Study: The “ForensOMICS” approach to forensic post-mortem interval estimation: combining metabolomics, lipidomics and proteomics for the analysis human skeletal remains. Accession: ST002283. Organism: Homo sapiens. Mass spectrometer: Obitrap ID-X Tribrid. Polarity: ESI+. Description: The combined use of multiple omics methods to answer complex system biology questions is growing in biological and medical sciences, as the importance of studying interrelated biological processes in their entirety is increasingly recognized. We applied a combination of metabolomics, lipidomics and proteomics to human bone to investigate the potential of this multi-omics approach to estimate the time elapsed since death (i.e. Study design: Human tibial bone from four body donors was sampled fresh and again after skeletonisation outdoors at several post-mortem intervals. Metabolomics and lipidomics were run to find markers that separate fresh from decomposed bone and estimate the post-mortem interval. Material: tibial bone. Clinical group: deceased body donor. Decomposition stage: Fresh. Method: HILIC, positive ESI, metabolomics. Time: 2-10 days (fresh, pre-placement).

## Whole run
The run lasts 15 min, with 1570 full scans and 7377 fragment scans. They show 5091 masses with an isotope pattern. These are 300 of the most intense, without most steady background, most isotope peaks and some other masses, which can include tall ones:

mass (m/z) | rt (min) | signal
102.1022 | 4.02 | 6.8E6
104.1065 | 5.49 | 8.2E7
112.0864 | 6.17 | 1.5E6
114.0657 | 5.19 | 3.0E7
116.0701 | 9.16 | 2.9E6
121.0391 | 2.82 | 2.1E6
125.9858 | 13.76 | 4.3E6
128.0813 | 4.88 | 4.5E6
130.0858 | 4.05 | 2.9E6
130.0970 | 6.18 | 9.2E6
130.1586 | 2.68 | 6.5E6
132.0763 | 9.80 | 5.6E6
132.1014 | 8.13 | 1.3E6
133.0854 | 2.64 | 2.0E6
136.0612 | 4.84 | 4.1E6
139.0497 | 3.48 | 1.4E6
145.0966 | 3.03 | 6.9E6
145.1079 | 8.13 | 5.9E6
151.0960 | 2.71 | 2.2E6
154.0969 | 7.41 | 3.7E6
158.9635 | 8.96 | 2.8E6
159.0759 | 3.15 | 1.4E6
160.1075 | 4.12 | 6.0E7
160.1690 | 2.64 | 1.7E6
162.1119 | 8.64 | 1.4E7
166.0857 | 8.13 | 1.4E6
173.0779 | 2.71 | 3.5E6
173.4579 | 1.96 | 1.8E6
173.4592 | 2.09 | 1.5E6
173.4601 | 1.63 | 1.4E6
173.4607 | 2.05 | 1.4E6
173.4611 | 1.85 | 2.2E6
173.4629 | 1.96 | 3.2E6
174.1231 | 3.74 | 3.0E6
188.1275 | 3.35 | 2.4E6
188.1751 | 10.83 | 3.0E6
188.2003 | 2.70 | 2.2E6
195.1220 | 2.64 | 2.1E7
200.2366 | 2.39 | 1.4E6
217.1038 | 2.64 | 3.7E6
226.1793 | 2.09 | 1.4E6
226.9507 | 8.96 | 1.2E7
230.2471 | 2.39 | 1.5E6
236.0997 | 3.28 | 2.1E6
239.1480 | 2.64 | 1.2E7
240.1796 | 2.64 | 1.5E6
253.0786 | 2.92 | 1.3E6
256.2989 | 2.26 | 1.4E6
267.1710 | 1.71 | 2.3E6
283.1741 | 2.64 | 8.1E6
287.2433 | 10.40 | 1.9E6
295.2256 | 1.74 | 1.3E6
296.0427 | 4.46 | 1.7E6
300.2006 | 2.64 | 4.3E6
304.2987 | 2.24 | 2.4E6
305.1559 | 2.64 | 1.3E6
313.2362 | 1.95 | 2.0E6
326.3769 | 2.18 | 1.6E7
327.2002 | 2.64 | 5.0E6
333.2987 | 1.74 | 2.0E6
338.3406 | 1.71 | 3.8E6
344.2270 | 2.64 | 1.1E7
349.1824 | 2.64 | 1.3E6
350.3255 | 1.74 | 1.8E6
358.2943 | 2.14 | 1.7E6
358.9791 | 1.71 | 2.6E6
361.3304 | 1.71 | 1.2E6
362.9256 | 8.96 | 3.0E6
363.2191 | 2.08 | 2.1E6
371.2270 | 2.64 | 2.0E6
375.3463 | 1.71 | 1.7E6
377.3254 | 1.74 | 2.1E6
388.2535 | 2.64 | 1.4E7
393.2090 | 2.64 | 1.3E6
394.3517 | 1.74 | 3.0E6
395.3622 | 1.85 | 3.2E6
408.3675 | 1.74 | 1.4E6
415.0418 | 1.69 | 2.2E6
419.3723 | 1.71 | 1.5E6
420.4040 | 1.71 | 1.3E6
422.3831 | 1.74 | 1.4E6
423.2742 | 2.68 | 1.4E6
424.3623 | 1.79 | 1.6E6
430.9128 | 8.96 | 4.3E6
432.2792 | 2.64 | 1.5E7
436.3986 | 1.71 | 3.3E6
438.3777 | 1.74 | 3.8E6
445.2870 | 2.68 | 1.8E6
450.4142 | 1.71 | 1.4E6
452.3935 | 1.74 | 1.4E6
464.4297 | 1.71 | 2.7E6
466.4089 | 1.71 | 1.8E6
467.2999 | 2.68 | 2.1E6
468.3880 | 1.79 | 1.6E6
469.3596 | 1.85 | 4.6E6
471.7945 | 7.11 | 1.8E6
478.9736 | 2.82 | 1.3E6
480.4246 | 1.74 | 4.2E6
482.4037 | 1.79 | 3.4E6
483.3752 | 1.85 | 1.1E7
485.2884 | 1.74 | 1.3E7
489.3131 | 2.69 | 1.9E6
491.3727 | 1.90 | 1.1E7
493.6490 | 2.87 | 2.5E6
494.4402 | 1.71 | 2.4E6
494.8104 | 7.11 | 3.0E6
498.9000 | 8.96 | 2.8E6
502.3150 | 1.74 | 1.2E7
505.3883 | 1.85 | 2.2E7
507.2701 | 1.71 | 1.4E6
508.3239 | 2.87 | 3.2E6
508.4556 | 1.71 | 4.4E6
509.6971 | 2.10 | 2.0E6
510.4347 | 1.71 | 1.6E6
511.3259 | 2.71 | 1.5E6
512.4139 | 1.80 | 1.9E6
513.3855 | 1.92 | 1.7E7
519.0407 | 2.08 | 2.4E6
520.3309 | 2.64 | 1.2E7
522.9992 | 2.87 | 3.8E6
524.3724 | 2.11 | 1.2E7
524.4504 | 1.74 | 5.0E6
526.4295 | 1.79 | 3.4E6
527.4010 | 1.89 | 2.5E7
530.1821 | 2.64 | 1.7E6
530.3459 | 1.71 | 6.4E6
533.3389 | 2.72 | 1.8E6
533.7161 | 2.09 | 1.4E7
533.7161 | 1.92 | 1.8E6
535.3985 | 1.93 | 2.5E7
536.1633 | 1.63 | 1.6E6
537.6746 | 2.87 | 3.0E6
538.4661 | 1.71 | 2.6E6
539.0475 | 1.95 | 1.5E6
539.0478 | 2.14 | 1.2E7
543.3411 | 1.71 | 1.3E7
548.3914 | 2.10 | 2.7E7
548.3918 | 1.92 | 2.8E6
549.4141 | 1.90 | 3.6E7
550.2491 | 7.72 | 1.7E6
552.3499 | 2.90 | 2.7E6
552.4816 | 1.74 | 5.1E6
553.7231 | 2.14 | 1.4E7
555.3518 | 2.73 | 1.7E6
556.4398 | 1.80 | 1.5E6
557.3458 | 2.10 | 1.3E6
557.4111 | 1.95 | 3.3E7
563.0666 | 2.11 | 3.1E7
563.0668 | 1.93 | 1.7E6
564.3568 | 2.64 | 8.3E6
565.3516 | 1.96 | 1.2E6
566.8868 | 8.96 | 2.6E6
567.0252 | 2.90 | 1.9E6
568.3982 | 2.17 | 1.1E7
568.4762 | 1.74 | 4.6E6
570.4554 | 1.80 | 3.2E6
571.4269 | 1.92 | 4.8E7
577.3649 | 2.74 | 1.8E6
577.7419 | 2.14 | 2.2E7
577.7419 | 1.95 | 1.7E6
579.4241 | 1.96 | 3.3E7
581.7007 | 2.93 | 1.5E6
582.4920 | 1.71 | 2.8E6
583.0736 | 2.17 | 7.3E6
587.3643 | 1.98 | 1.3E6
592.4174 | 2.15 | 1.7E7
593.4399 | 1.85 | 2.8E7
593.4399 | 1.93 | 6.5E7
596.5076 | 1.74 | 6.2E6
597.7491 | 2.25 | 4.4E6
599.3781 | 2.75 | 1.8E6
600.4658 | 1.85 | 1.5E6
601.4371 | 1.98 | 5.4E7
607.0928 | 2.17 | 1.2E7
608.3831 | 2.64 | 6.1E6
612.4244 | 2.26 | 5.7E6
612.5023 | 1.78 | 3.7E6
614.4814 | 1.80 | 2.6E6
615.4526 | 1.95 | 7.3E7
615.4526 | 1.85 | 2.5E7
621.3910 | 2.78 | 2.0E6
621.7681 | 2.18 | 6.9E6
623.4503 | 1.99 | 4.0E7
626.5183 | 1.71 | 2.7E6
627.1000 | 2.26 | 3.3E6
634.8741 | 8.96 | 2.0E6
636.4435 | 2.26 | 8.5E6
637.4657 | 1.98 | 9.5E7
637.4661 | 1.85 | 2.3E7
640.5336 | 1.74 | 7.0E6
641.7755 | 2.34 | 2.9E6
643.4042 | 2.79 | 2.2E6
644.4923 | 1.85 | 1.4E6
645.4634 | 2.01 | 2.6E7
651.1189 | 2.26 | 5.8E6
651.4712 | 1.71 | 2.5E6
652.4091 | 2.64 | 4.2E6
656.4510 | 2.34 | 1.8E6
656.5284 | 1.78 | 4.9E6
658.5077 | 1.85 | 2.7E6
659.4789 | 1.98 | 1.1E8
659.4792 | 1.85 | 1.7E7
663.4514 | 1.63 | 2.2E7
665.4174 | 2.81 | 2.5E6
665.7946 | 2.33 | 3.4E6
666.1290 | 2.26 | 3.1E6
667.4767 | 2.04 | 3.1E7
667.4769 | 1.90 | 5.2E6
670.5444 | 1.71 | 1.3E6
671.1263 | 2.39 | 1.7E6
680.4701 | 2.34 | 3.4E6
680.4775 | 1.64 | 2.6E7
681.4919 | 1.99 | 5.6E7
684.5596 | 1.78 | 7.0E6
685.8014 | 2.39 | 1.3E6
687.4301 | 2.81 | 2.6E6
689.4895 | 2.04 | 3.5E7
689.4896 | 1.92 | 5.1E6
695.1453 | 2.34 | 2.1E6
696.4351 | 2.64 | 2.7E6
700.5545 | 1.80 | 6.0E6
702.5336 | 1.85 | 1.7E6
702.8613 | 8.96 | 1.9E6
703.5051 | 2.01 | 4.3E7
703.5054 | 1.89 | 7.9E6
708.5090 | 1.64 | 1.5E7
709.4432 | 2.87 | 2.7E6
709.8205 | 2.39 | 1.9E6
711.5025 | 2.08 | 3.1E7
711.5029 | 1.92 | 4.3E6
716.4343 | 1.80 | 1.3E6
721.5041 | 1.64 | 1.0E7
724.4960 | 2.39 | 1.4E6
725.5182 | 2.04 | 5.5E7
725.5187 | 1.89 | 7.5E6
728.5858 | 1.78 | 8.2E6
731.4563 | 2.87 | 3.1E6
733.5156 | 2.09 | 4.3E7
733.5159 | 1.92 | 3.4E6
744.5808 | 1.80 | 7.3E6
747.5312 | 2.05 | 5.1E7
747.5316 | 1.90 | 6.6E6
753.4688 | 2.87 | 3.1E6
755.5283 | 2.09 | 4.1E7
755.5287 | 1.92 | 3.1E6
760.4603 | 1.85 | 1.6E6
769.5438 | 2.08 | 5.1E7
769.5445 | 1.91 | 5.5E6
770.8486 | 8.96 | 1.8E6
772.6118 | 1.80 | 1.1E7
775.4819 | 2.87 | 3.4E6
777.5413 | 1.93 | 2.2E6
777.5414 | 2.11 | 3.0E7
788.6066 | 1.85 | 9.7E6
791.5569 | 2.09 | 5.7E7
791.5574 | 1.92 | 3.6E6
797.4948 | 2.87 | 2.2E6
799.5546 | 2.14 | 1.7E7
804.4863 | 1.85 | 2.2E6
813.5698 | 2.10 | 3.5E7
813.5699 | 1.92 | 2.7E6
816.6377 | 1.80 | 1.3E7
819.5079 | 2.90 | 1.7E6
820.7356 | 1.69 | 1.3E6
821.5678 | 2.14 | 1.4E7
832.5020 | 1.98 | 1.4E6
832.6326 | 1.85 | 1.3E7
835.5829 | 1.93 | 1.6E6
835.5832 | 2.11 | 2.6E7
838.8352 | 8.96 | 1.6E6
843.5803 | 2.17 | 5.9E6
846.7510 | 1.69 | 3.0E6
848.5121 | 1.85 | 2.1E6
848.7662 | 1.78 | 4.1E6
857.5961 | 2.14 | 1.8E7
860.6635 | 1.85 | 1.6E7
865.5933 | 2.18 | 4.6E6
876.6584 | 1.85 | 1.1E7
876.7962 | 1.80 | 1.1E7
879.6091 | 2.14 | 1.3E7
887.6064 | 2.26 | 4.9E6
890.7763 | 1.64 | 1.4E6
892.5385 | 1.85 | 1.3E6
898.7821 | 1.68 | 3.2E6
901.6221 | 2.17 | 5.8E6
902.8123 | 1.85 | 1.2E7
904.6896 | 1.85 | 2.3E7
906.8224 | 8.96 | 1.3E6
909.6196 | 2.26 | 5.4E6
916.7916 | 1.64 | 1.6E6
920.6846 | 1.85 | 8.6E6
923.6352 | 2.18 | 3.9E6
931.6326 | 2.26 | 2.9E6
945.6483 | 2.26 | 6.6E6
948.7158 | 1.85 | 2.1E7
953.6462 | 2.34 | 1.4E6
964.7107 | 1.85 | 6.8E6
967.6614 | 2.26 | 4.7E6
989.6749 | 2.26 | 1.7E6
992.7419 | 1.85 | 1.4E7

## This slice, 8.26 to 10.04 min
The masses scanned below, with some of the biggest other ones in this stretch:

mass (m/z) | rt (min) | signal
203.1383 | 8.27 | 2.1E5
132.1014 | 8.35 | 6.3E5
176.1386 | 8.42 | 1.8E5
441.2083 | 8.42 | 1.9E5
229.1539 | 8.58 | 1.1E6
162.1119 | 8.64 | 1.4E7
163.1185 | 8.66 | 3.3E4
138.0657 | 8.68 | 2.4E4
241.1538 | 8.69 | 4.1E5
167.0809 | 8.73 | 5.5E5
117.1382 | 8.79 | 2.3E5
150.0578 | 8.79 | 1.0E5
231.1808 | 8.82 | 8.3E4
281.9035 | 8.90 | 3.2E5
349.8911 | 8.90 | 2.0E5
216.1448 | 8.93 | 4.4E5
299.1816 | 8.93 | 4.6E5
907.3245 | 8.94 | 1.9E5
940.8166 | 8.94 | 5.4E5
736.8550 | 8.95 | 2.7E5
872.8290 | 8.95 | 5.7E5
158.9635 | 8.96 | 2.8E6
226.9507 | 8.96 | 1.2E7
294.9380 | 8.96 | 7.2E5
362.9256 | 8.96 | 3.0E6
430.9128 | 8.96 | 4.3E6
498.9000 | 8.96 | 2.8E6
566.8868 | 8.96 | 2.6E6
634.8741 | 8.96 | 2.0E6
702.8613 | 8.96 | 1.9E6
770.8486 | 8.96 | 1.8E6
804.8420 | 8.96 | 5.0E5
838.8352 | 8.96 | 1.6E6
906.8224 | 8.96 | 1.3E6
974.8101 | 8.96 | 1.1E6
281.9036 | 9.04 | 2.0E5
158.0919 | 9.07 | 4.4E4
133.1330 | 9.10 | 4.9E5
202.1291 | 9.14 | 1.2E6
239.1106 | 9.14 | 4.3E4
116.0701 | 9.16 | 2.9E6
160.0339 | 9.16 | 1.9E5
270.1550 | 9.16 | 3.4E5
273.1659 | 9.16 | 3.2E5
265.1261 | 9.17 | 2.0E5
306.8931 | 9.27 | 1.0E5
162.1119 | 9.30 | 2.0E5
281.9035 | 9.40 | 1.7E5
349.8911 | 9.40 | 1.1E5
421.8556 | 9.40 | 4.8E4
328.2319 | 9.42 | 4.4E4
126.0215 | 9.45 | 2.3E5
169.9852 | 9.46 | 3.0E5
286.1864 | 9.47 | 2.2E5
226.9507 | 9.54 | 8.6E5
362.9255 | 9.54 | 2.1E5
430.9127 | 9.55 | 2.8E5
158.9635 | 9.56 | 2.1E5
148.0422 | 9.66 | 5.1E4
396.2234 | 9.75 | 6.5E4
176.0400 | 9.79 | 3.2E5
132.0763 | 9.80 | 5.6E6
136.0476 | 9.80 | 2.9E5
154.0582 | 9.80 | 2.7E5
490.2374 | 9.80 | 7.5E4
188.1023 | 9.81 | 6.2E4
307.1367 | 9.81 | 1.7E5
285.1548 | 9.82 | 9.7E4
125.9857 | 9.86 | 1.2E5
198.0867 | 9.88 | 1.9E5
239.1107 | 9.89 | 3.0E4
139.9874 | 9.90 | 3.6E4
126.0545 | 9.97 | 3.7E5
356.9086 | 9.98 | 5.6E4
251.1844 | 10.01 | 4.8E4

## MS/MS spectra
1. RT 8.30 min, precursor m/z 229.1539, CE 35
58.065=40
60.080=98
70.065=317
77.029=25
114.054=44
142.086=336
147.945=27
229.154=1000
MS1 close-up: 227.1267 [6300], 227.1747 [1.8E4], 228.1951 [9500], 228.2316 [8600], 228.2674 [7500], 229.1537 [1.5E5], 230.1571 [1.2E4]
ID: Tentatively Tmap, CC(C(=O)N1CCCC1C(=O)[O-])[N+](C)(C)C (C11H21N2O3, [M]+). (p = 0.69).
Assigned peaks: 58.065: C3H8N+; 60.080: C3H10N+; 70.065: C4H8N+; 114.054: C5H8NO2+; 142.086: C7H12NO2+ loss of C4H9NO; 229.154: precursor
Possible structures for C11H20N2O3 [M]+ (probability): Tmap, CC(C(=O)N1CCCC1C(=O)[O-])[N+](C)(C)C (0.69); something else (0.31)

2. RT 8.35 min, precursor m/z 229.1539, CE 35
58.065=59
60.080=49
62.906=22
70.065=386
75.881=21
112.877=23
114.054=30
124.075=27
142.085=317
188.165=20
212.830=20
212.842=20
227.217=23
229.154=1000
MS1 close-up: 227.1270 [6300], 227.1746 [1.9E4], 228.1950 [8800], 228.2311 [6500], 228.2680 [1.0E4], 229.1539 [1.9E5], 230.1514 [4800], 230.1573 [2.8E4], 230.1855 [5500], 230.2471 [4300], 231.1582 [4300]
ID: Tentatively Tmap, CC(C(=O)N1CCCC1C(=O)[O-])[N+](C)(C)C (C11H21N2O3, [M]+). (p = 0.69).
Assigned peaks: 58.065: C3H8N+; 60.080: C3H10N+; 70.065: C4H8N+; 114.054: C5H8NO2+; 124.075: C7H10NO+; 142.085: C7H12NO2+ loss of C4H9NO; 229.154: precursor
Possible structures for C11H20N2O3 [M]+ (probability): Tmap, CC(C(=O)N1CCCC1C(=O)[O-])[N+](C)(C)C (0.69); something else (0.31)

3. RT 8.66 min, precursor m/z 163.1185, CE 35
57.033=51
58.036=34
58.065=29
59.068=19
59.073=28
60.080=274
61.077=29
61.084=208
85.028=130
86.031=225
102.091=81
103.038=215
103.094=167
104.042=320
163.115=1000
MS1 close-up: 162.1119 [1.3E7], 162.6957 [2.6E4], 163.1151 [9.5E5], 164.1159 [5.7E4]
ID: Unassigned. The spectrum may be mixed.

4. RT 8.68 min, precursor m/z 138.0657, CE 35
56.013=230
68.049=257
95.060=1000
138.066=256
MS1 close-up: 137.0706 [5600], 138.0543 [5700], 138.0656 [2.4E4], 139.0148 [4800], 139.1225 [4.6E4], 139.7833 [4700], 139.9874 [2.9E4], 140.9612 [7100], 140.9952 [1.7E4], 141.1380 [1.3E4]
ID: C6H8N3O+; most likely C6H7N3O as [M+H]+. No structure assigned. (p = 0.90).
Assigned peaks: 56.013: C2H2NO+ loss of C4H6N2; 68.049: C4H6N+ loss of C2H2N2O; 95.060: C5H7N2+ loss of HNCO; 138.066: precursor

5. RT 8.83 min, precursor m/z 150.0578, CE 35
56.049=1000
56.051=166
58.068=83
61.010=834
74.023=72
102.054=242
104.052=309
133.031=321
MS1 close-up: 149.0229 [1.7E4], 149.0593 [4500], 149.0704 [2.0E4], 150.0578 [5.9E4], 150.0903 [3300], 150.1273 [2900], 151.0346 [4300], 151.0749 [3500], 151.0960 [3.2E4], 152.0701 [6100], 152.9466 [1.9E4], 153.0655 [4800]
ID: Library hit: Methionine; C5H11NO2S; [M+H]+; CSCCC(N)C(=O)O. A positional isomer or stereoisomer could give the same spectrum.
Assigned peaks: 56.049: C3H6N+ loss of C2H6O2S; 61.010: C2H5S+ loss of C3H7NO2; 102.054: C4H8NO2+ loss of CH4S; 104.052: C4H10NS+ loss of CH2O2; 133.031: C5H9O2S+ loss of NH3

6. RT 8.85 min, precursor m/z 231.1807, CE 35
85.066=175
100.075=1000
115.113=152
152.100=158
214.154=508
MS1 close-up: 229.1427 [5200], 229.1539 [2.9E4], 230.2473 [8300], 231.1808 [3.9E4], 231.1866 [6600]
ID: The ion is C10H23N4O2+. (p = 0.94).
Assigned peaks: 100.075: C5H10NO+; 214.154: C10H20N3O2+ loss of NH3

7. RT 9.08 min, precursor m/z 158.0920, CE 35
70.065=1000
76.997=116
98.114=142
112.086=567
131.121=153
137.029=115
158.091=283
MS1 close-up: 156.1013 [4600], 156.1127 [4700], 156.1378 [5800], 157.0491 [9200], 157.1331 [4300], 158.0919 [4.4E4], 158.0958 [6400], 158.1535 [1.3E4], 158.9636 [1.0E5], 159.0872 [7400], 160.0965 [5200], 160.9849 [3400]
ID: The ion is C6H12N3O2+. (p = 0.95).
Assigned peaks: 70.065: C4H8N+ loss of C2H4N2O2; 112.086: C5H10N3+ loss of CH2O2; 158.091: precursor
Possible structures for C6H11N3O2 [M+H]+ (probability): 4,6-dimethyl-1,2,5-triazepane-3,7-dione, CC1NC(C)C(O)=NN=C1O (0.11); something else (0.89)

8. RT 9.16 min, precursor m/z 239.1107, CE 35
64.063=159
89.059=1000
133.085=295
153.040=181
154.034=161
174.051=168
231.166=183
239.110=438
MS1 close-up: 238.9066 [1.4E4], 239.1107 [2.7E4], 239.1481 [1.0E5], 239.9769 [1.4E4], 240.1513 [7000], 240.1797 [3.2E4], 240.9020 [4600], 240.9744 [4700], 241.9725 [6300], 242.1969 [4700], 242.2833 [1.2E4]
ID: Unassigned. The spectrum may be mixed.

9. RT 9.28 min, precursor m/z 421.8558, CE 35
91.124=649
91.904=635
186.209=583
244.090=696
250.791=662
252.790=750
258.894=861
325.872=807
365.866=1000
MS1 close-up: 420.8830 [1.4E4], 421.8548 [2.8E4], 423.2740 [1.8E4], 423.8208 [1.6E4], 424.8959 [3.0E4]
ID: Reads as inorganic or metal-containing ion. (p = 0.65)

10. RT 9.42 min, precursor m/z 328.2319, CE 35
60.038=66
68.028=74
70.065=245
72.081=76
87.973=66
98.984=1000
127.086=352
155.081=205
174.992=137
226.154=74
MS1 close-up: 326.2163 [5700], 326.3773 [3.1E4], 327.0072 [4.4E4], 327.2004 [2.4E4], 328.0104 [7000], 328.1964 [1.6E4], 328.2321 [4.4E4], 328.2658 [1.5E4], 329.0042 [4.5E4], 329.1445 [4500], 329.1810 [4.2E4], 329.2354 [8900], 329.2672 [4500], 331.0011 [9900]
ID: No confident match or formula.

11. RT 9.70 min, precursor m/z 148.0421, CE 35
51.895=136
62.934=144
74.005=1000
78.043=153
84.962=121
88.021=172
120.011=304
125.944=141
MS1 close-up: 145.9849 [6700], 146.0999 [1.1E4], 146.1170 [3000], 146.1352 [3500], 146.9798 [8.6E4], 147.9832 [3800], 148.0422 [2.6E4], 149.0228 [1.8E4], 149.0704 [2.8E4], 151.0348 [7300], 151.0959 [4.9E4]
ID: The ion is C5H10NO2S+. (p = 0.99).
Assigned peaks: 74.005: C2H4NS+ loss of C3H6O2; 88.021: C3H6NS+ loss of C2H4O2; 120.011: C3H6NO2S+ loss of C2H4
Possible structures for C5H9NO2S [M+H]+ (probability): ethyl 2-(methylamino)-2-sulfanylideneacetate, CCOC(=O)C(=S)NC (0.13); something else (0.87)

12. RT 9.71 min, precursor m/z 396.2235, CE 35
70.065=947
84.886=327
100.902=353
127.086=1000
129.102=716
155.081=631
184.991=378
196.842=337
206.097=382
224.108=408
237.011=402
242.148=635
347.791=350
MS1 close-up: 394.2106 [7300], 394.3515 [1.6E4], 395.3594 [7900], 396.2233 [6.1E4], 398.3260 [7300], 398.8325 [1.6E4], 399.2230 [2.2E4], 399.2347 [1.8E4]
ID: C18H30N5O5+; most likely C18H29N5O5 as [M+H]+. No structure assigned. (p = 0.89). Likely class: Carboxylic acids and derivatives. A better scan would help confirm this.
Assigned peaks: 70.065: C4H8N+; 127.086: C6H11N2O+; 129.102: C6H13N2O+; 155.081: C7H11N2O2+; 242.148: C11H20N3O3+
Possible structures for C18H29N5O5 [M+H]+ (probability): NCC(=O)N1CCCC1C(=O)N1CC(O)CC1C(=O)NCC(=O)N1CCCC1 (in silico) (0.12); something else (0.88)

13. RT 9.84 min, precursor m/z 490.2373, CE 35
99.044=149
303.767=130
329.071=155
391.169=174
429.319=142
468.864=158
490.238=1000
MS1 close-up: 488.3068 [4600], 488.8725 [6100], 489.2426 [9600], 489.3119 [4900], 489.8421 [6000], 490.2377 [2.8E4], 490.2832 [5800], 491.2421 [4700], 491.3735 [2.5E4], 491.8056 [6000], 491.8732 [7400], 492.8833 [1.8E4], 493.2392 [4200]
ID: Ion formula probably C20H33N7NaO6+. This ion alone may not settle the call. (p = 0.65).
Assigned peaks: 99.044: C5H7O2+; 391.169: C15H24N6NaO5+ loss of C5H9NO; 490.238: precursor

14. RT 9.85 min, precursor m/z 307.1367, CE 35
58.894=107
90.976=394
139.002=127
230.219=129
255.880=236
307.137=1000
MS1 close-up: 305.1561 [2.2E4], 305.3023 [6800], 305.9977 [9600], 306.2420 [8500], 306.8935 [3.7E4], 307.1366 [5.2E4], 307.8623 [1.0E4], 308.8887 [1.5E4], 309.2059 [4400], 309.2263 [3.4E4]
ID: Ion formula probably C12H20N4NaO4+. A better scan would help confirm this.

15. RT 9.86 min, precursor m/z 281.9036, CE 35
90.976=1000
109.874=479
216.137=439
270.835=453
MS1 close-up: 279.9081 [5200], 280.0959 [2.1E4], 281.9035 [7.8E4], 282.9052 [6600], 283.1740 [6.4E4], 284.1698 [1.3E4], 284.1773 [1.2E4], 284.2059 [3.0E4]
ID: Reads as inorganic or metal-containing ion. (p = 0.65)

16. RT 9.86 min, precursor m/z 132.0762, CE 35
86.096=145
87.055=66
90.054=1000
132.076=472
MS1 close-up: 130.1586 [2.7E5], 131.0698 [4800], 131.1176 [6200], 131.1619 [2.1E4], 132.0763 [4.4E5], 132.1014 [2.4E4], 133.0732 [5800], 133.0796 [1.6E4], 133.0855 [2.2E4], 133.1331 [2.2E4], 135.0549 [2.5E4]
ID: [M+H]+ of C4H9N3O2, probably Creatine, CN(CC(=O)O)C(=N)N. (p = 0.89).
Assigned peaks: 87.055: C3H7N2O+ loss of CH3NO; 90.054: C3H8NO2+ loss of CH2N2; 132.076: precursor
Possible structures for C4H9N3O2 [M+H]+ (probability): Creatine, CN(CC(=O)O)C(=N)N (0.89); something else (0.11)

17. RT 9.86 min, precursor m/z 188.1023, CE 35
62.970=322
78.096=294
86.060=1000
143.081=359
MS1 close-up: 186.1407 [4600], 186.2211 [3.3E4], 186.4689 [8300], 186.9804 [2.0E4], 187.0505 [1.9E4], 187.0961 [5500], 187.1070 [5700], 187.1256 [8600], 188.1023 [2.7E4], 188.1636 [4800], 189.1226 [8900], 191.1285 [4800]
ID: C7H14N3O3+; most likely C7H13N3O3 as [M+H]+. No structure assigned. (p = 0.88).
Assigned peaks: 86.060: C4H8NO+; 143.081: C6H11N2O2+ loss of CH3NO

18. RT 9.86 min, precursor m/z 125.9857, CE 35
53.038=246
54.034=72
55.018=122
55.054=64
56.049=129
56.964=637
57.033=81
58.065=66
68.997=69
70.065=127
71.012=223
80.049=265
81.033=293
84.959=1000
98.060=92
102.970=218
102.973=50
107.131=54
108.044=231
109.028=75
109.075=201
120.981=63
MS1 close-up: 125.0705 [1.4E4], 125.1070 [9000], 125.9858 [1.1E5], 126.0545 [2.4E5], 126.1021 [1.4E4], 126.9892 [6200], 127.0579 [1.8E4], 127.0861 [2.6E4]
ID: No annotation. The spectrum may be mixed.

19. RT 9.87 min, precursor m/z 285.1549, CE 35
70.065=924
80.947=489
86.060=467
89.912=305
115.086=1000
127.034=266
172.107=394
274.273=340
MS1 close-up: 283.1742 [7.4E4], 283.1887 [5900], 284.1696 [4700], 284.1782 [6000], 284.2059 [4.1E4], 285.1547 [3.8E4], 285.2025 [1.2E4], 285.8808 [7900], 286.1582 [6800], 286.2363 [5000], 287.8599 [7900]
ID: Ion formula probably C12H21N4O4+. (p = 0.73).
Assigned peaks: 70.065: C4H8N+; 86.060: C4H8NO+; 115.086: C5H11N2O+; 172.107: C7H14N3O2+

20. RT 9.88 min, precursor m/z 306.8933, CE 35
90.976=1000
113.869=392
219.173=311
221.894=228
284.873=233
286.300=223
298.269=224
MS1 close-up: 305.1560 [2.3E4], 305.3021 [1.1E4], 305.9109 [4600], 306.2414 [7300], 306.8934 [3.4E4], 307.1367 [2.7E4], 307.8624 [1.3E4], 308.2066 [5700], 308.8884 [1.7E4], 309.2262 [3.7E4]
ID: Reads as inorganic or metal-containing ion. (p = 0.65)

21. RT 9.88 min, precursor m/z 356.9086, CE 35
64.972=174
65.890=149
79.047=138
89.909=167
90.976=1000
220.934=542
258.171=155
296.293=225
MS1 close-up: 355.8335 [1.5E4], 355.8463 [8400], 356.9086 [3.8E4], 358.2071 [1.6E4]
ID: Reads as inorganic or metal-containing ion. (p = 0.65)

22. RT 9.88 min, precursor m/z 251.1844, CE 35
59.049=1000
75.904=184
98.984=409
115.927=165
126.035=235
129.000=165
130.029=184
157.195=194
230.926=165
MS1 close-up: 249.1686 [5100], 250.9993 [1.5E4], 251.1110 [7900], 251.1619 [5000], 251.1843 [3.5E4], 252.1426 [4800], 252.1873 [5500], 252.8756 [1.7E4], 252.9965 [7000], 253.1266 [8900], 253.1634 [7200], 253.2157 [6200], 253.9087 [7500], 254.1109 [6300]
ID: Ion formula probably C12H27O5+. A better scan would help confirm this. Some main peaks are unassigned, so the spectrum may be mixed.

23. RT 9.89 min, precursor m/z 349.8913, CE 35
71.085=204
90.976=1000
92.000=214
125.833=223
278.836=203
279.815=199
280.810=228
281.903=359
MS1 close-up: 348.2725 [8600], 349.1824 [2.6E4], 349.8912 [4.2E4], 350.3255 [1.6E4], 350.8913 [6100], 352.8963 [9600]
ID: Reads as inorganic or metal-containing ion. (p = 0.65)

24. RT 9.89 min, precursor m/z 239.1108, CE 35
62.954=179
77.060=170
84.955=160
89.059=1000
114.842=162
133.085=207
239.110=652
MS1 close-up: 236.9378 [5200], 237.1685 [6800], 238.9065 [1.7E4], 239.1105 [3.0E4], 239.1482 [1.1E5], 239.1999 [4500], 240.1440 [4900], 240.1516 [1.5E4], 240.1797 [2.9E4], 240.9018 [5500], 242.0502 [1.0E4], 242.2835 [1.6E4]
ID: Ranked ion formulas (unconfirmed): C9H19O7+, score 0.11. The spectrum may be mixed.

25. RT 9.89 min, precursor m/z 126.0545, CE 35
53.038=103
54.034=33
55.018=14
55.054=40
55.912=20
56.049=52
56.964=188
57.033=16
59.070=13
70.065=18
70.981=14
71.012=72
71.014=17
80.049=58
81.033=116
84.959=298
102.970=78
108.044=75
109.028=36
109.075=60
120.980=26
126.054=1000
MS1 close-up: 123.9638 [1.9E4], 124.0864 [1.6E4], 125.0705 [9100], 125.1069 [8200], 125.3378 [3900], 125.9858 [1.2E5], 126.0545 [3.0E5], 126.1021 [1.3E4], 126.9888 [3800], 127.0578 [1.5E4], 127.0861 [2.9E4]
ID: C6H8NO2+; most likely C6H7NO2 as [M+H]+. No structure assigned.

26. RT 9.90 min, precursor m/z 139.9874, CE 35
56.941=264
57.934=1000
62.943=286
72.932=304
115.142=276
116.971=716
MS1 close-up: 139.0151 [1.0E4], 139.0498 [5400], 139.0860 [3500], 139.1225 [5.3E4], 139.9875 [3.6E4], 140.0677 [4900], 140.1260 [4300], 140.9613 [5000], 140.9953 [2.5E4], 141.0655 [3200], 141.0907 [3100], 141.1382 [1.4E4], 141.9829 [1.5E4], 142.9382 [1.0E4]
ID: Reads as inorganic or metal-containing ion. (p = 0.65)

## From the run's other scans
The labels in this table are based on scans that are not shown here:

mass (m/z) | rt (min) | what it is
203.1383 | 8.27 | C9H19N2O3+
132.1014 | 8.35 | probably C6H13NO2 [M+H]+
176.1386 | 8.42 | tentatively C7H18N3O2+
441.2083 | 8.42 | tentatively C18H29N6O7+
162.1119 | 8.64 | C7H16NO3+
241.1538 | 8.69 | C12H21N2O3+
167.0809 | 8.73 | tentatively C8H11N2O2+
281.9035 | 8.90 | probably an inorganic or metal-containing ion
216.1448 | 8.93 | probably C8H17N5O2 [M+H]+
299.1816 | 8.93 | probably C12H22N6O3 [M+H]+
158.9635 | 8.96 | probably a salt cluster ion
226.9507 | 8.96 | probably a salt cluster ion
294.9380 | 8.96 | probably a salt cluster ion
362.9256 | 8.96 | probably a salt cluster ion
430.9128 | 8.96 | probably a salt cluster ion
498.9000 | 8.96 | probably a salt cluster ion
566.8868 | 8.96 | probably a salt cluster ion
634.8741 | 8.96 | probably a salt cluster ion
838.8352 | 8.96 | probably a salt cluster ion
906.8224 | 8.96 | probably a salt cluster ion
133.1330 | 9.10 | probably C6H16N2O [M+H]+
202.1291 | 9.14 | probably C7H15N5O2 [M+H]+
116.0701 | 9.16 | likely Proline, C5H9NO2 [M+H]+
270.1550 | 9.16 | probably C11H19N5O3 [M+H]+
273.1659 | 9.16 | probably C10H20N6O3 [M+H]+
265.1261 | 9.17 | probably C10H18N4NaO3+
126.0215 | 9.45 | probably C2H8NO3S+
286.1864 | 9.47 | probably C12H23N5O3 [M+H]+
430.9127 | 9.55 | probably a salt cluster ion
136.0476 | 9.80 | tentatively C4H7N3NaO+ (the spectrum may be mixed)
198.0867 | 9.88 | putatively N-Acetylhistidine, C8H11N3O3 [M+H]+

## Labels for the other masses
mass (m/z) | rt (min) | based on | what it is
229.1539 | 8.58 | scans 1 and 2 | tentatively Tmap, C11H21N2O3 [M]+
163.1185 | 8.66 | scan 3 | unlabelled
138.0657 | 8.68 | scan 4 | probably C6H7N3O [M+H]+
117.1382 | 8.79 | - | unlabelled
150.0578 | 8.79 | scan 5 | putatively Methionine, C5H11NO2S [M+H]+
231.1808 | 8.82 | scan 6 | C10H23N4O2+
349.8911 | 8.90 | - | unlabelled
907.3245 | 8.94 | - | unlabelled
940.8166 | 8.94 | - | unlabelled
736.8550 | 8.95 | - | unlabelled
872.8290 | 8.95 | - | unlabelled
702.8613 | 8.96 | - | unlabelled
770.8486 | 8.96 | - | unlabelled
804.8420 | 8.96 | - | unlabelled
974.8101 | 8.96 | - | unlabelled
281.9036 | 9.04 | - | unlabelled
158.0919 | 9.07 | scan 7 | C6H12N3O2+
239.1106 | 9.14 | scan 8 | unlabelled
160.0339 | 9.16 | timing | probably [M+2Na-H]+ of the molecule that gives 116.0701 (likely Proline)
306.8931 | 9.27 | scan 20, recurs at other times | probably an inorganic or metal-containing ion (perhaps background, or a peak's tail)
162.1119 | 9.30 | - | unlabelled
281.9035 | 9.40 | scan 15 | probably an inorganic or metal-containing ion
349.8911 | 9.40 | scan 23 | probably an inorganic or metal-containing ion
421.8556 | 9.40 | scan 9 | probably an inorganic or metal-containing ion
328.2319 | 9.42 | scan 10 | unlabelled
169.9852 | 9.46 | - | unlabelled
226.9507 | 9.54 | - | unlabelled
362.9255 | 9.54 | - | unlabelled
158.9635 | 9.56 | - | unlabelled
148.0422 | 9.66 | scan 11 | C5H10NO2S+
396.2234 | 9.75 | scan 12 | probably C18H29N5O5 [M+H]+
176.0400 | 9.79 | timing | probably [M+2Na-H]+ of the molecule that gives 132.0763 (likely Creatine)
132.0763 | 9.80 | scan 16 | likely Creatine, C4H9N3O2 [M+H]+
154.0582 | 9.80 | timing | probably [M+Na]+ of the molecule that gives 132.0763 (likely Creatine)
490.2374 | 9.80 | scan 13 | tentatively C20H33N7NaO6+
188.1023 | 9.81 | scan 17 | probably C7H13N3O3 [M+H]+
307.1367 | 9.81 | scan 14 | tentatively C12H20N4NaO4+
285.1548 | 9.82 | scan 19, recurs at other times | tentatively C12H21N4O4+ (perhaps background, or a peak's tail)
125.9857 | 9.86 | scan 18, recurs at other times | unlabelled (perhaps background, or a peak's tail)
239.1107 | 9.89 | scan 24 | unlabelled
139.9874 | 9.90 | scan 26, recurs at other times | probably an inorganic or metal-containing ion (perhaps background, or a peak's tail)
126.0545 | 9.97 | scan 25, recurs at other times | probably C6H7NO2 [M+H]+ (perhaps background, or a peak's tail)
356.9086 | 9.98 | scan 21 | probably an inorganic or metal-containing ion
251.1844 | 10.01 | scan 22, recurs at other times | tentatively C12H27O5+ (the spectrum may be mixed) (perhaps background, or a peak's tail)

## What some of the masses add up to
- At 9.16 min, 2 masses probably come from one molecule, likely Proline (C5H9NO2): 116.0701 [M+H]+ and 160.0339 [M+2Na-H]+.
- At 9.80 min, 3 masses probably come from one molecule, likely Creatine (C4H9N3O2): 132.0763 [M+H]+, 154.0582 [M+Na]+ and 176.0400 [M+2Na-H]+.